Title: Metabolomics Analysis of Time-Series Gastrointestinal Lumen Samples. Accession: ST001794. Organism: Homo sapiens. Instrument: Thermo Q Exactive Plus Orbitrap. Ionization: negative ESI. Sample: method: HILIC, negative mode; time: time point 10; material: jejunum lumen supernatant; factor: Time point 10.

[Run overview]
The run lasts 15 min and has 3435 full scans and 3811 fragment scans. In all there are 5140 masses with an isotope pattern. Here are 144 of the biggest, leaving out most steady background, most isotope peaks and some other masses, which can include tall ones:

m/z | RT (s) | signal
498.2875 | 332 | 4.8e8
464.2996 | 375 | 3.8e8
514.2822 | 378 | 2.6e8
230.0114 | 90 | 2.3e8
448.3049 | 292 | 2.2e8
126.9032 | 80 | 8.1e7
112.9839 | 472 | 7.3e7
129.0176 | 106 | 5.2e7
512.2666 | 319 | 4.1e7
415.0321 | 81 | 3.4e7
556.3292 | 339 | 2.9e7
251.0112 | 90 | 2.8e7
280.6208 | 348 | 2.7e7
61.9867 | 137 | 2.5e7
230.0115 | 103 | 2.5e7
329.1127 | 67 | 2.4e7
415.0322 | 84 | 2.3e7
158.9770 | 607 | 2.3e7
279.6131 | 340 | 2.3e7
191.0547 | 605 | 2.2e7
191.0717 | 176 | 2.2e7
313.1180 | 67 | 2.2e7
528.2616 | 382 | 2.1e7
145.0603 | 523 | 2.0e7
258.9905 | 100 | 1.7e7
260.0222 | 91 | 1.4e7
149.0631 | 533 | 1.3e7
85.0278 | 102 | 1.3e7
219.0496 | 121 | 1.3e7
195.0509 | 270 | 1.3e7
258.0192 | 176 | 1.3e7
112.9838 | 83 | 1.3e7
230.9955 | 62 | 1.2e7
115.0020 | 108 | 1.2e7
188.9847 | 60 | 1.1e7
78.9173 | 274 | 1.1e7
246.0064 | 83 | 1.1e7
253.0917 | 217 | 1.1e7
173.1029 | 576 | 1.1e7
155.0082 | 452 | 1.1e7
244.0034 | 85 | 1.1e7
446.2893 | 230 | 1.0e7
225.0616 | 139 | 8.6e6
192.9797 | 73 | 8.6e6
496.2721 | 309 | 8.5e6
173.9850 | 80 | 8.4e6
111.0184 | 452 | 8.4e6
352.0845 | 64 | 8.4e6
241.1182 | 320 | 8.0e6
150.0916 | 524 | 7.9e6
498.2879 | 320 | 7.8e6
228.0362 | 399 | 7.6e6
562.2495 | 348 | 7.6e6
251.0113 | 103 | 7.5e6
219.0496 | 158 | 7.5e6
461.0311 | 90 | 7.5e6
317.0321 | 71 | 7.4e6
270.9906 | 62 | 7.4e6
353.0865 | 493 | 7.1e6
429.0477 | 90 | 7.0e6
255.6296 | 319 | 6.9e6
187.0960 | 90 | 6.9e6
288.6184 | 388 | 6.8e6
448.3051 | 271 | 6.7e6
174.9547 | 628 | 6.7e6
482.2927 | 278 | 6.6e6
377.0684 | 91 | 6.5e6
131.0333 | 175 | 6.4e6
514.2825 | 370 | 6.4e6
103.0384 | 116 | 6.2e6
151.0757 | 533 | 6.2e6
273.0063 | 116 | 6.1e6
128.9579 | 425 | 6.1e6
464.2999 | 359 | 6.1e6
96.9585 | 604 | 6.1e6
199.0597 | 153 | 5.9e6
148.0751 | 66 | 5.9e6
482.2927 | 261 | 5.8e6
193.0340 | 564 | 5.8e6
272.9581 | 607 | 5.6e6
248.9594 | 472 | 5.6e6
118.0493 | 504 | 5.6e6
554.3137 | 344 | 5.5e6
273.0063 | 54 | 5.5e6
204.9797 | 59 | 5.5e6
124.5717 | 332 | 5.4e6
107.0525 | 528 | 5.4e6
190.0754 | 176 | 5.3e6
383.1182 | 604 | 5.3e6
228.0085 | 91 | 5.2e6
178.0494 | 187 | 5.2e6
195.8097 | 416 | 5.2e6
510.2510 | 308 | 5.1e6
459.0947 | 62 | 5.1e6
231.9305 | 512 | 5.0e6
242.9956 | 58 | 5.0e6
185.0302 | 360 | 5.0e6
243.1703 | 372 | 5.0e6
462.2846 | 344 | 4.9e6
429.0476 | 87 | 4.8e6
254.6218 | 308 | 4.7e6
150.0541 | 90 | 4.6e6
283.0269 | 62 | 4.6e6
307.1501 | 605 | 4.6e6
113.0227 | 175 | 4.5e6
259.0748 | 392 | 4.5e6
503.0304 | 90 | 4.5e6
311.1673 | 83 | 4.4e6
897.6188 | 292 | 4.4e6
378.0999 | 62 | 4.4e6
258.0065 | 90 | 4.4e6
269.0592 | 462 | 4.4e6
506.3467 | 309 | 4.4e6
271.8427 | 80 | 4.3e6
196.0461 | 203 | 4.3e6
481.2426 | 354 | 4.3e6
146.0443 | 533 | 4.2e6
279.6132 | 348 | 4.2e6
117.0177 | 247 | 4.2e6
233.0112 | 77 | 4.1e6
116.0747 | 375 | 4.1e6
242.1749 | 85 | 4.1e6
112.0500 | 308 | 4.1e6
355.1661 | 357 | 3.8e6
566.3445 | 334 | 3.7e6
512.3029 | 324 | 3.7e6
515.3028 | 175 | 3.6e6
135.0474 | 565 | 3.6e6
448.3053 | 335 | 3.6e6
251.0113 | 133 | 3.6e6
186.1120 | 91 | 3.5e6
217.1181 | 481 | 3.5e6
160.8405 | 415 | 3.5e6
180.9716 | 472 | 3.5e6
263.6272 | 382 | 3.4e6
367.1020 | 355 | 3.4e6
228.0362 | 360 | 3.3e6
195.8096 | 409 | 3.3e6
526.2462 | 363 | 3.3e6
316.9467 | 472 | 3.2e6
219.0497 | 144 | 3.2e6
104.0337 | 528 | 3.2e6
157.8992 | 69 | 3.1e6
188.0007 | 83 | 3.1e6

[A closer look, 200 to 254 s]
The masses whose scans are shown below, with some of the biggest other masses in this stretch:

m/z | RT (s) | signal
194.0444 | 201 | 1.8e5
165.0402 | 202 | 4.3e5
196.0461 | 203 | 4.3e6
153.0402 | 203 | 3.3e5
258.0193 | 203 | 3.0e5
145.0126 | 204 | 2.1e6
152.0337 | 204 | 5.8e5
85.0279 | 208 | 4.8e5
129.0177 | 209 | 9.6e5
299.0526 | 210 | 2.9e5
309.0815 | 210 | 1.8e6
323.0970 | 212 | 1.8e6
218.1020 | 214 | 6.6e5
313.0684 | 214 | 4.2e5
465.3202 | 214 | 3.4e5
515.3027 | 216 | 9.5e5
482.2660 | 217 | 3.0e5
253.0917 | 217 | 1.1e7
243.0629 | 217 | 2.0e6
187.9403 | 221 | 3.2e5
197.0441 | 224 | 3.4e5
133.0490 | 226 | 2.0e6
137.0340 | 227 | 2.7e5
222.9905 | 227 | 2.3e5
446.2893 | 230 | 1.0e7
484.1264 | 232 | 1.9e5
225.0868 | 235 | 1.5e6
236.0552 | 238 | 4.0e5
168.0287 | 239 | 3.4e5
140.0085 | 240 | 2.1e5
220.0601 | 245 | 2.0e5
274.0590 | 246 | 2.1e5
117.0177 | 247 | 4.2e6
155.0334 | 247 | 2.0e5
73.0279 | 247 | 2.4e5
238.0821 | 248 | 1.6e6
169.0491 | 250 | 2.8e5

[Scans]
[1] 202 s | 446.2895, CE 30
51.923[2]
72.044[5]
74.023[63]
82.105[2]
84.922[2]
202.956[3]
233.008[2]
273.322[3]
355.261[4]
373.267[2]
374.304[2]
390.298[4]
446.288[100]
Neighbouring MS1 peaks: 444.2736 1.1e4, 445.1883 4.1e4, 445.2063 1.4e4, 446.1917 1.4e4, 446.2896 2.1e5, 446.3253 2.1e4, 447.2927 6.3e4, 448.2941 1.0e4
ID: Ion formula probably C26H40NO5-.
Annotated peaks:
- 446.288 C26H40NO5- (precursor)
- 390.298 C24H40NO3- (loss of C2O2)
- 355.261 C24H35O2- (loss of C2H5NO3)
- 74.023 C2H4NO2-

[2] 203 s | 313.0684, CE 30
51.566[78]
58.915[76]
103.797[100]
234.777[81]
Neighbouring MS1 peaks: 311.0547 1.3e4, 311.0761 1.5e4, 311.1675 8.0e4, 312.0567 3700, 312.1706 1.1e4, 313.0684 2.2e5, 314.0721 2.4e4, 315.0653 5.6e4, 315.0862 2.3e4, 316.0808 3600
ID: Composition C11H18ClO8-; not identified further. Another ion of the same compound would help confirm this. Some main peaks are unassigned, so the spectrum may be mixed.

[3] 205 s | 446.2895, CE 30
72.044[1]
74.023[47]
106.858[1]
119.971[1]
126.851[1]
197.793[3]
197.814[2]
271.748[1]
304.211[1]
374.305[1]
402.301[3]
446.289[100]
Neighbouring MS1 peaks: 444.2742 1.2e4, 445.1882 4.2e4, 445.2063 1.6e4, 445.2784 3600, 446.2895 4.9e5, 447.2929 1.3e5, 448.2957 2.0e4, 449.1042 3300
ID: Ion formula probably C26H40NO5-.
Annotated peaks:
- 446.289 C26H40NO5- (precursor)
- 74.023 C2H4NO2-
Structure candidates for C26H41NO5 [M-H]-, most likely first:
- 7-oxo-glycolithocholate, CC(CCC(=O)NCC(=O)O)C1CCC2C3C(=O)CC4CC(O)CCC4(C)C3CCC12C 21%
- CC(CCC(=O)NCC(=O)O)C1CCC2C3CCC4CC(=O)CCC4(C)C3CC(O)C12C (in silico) 4%
- not listed 75%

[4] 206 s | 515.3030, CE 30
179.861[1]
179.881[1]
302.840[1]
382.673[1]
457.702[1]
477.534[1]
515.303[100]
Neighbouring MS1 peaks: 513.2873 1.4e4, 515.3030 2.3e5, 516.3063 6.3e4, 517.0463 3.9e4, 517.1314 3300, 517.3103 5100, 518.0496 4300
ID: Composition C27H47O7S-; not identified further. This scan alone may not settle the call.

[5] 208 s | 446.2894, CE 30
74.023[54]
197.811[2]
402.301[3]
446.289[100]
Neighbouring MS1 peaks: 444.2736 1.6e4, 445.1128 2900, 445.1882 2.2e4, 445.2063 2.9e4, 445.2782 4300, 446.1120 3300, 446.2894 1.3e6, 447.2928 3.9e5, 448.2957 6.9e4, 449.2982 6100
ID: Ion formula probably C26H40NO5-.
Annotated peaks:
- 446.289 C26H40NO5- (precursor)
- 74.023 C2H4NO2-
Structure candidates for C26H41NO5 [M-H]-, most likely first:
- 7-oxo-glycolithocholate, CC(CCC(=O)NCC(=O)O)C1CCC2C3C(=O)CC4CC(O)CCC4(C)C3CCC12C 21%
- CC(CCC(=O)NCC(=O)O)C1CCC2C3CCC4CC(=O)CCC4(C)C3CC(O)C12C (in silico) 4%
- not listed 75%

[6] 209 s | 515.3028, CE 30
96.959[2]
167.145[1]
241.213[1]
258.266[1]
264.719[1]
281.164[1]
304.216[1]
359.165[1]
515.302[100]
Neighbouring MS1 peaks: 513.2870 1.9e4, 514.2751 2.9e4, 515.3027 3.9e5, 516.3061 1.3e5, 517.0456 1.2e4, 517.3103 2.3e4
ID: Composition C27H47O7S-; not identified further. This scan alone may not settle the call.

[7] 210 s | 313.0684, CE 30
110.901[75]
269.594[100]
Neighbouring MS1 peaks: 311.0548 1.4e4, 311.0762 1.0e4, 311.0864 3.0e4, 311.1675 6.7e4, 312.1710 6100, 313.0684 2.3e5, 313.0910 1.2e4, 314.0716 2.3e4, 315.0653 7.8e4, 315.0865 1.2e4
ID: Ion formula probably C11H18ClO8-. Another ion of the same compound would help confirm this. Some main peaks are unassigned, so the spectrum may be mixed.

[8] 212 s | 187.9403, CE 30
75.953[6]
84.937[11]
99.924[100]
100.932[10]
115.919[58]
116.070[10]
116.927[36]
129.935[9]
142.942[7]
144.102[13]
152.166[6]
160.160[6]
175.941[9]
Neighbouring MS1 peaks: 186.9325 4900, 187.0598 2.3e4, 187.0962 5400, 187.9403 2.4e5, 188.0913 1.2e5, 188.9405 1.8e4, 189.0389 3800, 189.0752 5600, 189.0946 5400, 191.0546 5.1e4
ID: Likely inorganic or metal-containing ion.

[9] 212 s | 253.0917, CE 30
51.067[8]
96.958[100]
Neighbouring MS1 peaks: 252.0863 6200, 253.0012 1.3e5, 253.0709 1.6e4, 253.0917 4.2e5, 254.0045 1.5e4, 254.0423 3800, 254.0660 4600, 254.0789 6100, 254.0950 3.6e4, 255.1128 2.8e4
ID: Ion formula probably C9H17O8-. This scan alone may not settle the call.

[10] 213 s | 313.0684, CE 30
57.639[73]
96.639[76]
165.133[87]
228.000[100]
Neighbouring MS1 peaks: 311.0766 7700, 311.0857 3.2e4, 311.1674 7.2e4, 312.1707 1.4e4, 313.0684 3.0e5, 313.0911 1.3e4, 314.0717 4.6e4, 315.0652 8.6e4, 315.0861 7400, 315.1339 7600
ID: Composition C11H18ClO8-; not identified further. Another ion of the same compound would help confirm this. Some main peaks are unassigned, so the spectrum may be mixed.

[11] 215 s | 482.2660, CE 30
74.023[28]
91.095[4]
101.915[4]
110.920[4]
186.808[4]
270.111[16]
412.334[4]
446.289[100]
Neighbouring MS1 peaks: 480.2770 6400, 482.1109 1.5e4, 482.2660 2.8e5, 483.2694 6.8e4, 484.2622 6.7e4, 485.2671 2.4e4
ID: Ion formula probably C26H41ClNO5-.
Annotated peaks:
- 446.289 C26H40NO5- (loss of HCl)
- 74.023 C2H4NO2-
Structure candidates for C26H41NO5 [M+Cl]-, most likely first:
- 7-oxo-glycolithocholate, CC(CCC(=O)NCC(=O)O)C1CCC2C3C(=O)CC4CC(O)CCC4(C)C3CCC12C 18%
- not listed 82%

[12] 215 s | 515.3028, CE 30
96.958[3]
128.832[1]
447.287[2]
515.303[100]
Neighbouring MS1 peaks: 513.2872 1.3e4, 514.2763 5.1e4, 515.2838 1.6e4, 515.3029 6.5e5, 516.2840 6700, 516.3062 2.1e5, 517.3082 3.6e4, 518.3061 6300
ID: Likely formula C27H48O7S ([M-H]-, ion C27H47O7S-).

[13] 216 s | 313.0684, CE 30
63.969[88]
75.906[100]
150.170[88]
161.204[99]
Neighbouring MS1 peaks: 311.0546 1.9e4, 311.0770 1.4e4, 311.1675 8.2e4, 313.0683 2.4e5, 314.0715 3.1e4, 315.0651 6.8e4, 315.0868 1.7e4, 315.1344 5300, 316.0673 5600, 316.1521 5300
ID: Ion formula probably C11H18ClO8-. Another ion of the same compound would help confirm this. Some main peaks are unassigned, so the spectrum may be mixed.

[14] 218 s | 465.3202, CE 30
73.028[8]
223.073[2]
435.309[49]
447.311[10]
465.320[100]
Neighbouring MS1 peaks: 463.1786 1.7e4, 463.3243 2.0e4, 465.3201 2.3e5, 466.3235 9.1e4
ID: Ion formula probably C27H45O6-. Class: Steroids and steroid derivatives.
Annotated peaks:
- 465.320 C27H45O6- (precursor)
- 435.309 C26H43O5- (loss of CH2O)
- 73.028 C3H5O2-

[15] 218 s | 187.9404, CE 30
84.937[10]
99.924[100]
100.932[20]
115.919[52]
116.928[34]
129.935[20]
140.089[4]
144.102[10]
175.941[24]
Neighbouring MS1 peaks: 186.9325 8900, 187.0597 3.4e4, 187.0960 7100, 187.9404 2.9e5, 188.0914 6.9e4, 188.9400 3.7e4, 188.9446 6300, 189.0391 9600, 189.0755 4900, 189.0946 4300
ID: Likely inorganic or metal-containing ion.

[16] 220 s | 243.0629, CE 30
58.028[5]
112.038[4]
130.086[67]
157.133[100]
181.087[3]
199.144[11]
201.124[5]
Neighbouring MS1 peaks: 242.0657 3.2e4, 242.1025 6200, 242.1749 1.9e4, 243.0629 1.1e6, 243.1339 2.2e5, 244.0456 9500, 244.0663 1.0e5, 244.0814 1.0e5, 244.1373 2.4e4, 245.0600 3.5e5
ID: Ion formula probably C8H16ClO6-. Another ion of the same compound would help confirm this.

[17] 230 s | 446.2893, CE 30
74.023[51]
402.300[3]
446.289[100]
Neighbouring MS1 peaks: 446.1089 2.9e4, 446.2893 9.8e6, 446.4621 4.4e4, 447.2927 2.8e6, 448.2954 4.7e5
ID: Ion formula probably C26H40NO5-.
Annotated peaks:
- 446.289 C26H40NO5- (precursor)
- 402.300 C25H40NO3- (loss of CO2)
- 74.023 C2H4NO2-
Structure candidates for C26H41NO5 [M-H]-, most likely first:
- 7-oxo-glycolithocholate, CC(CCC(=O)NCC(=O)O)C1CCC2C3C(=O)CC4CC(O)CCC4(C)C3CCC12C 21%
- CC(CCC(=O)NCC(=O)O)C1CCC2C3CCC4CC(=O)CCC4(C)C3CC(O)C12C (in silico) 4%
- not listed 75%

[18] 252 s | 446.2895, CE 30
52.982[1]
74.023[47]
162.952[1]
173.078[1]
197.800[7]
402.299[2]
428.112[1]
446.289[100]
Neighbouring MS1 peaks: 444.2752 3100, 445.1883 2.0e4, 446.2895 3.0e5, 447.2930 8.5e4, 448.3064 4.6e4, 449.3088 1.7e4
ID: Likely formula C26H41NO5 ([M-H]-, ion C26H40NO5-). Class: Steroids and steroid derivatives.
Annotated peaks:
- 446.289 C26H40NO5- (precursor)
- 74.023 C2H4NO2-

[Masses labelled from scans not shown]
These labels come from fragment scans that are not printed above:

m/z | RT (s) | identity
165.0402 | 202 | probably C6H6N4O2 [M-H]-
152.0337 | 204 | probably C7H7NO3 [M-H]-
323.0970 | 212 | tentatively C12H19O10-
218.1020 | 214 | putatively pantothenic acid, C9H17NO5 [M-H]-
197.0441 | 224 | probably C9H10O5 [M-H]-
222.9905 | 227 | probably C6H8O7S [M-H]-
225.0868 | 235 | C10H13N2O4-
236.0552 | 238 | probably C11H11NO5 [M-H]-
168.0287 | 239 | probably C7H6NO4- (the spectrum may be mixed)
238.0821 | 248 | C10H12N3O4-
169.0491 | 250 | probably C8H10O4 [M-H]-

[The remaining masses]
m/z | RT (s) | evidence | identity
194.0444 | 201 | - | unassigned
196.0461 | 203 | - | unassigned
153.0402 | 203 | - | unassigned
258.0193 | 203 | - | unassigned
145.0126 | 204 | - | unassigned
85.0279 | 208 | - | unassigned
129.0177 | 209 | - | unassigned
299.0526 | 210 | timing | probably [M+Cl]- of the molecule that gives 323.0970 (tentatively C10H16O8)
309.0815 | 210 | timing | probably [M+HCOO]- of the molecule that gives 323.0970 (tentatively C10H16O8)
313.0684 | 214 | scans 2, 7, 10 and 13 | probably C11H18ClO8- (the spectrum may be mixed)
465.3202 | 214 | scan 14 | tentatively C27H45O6-
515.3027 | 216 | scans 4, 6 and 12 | probably C27H48O7S [M-H]-
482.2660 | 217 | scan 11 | tentatively C26H41ClNO5-
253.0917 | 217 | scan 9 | tentatively C9H17O8-
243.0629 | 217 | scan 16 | tentatively C8H16ClO6-
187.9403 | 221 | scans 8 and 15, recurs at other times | probably an inorganic or metal-containing ion (perhaps background, or a peak's tail)
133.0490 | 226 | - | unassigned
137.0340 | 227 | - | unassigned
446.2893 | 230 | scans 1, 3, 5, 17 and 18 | probably C26H41NO5 [M-H]-
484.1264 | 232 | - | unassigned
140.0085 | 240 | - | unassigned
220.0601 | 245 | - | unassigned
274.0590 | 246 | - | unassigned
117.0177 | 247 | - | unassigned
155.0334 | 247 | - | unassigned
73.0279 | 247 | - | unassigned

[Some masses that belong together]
- At 212 s, 3 masses probably come from one molecule, C10H16O8: 323.0970 [M+CH3COO]-, 309.0815 [M+HCOO]- and 299.0526 [M+Cl]-.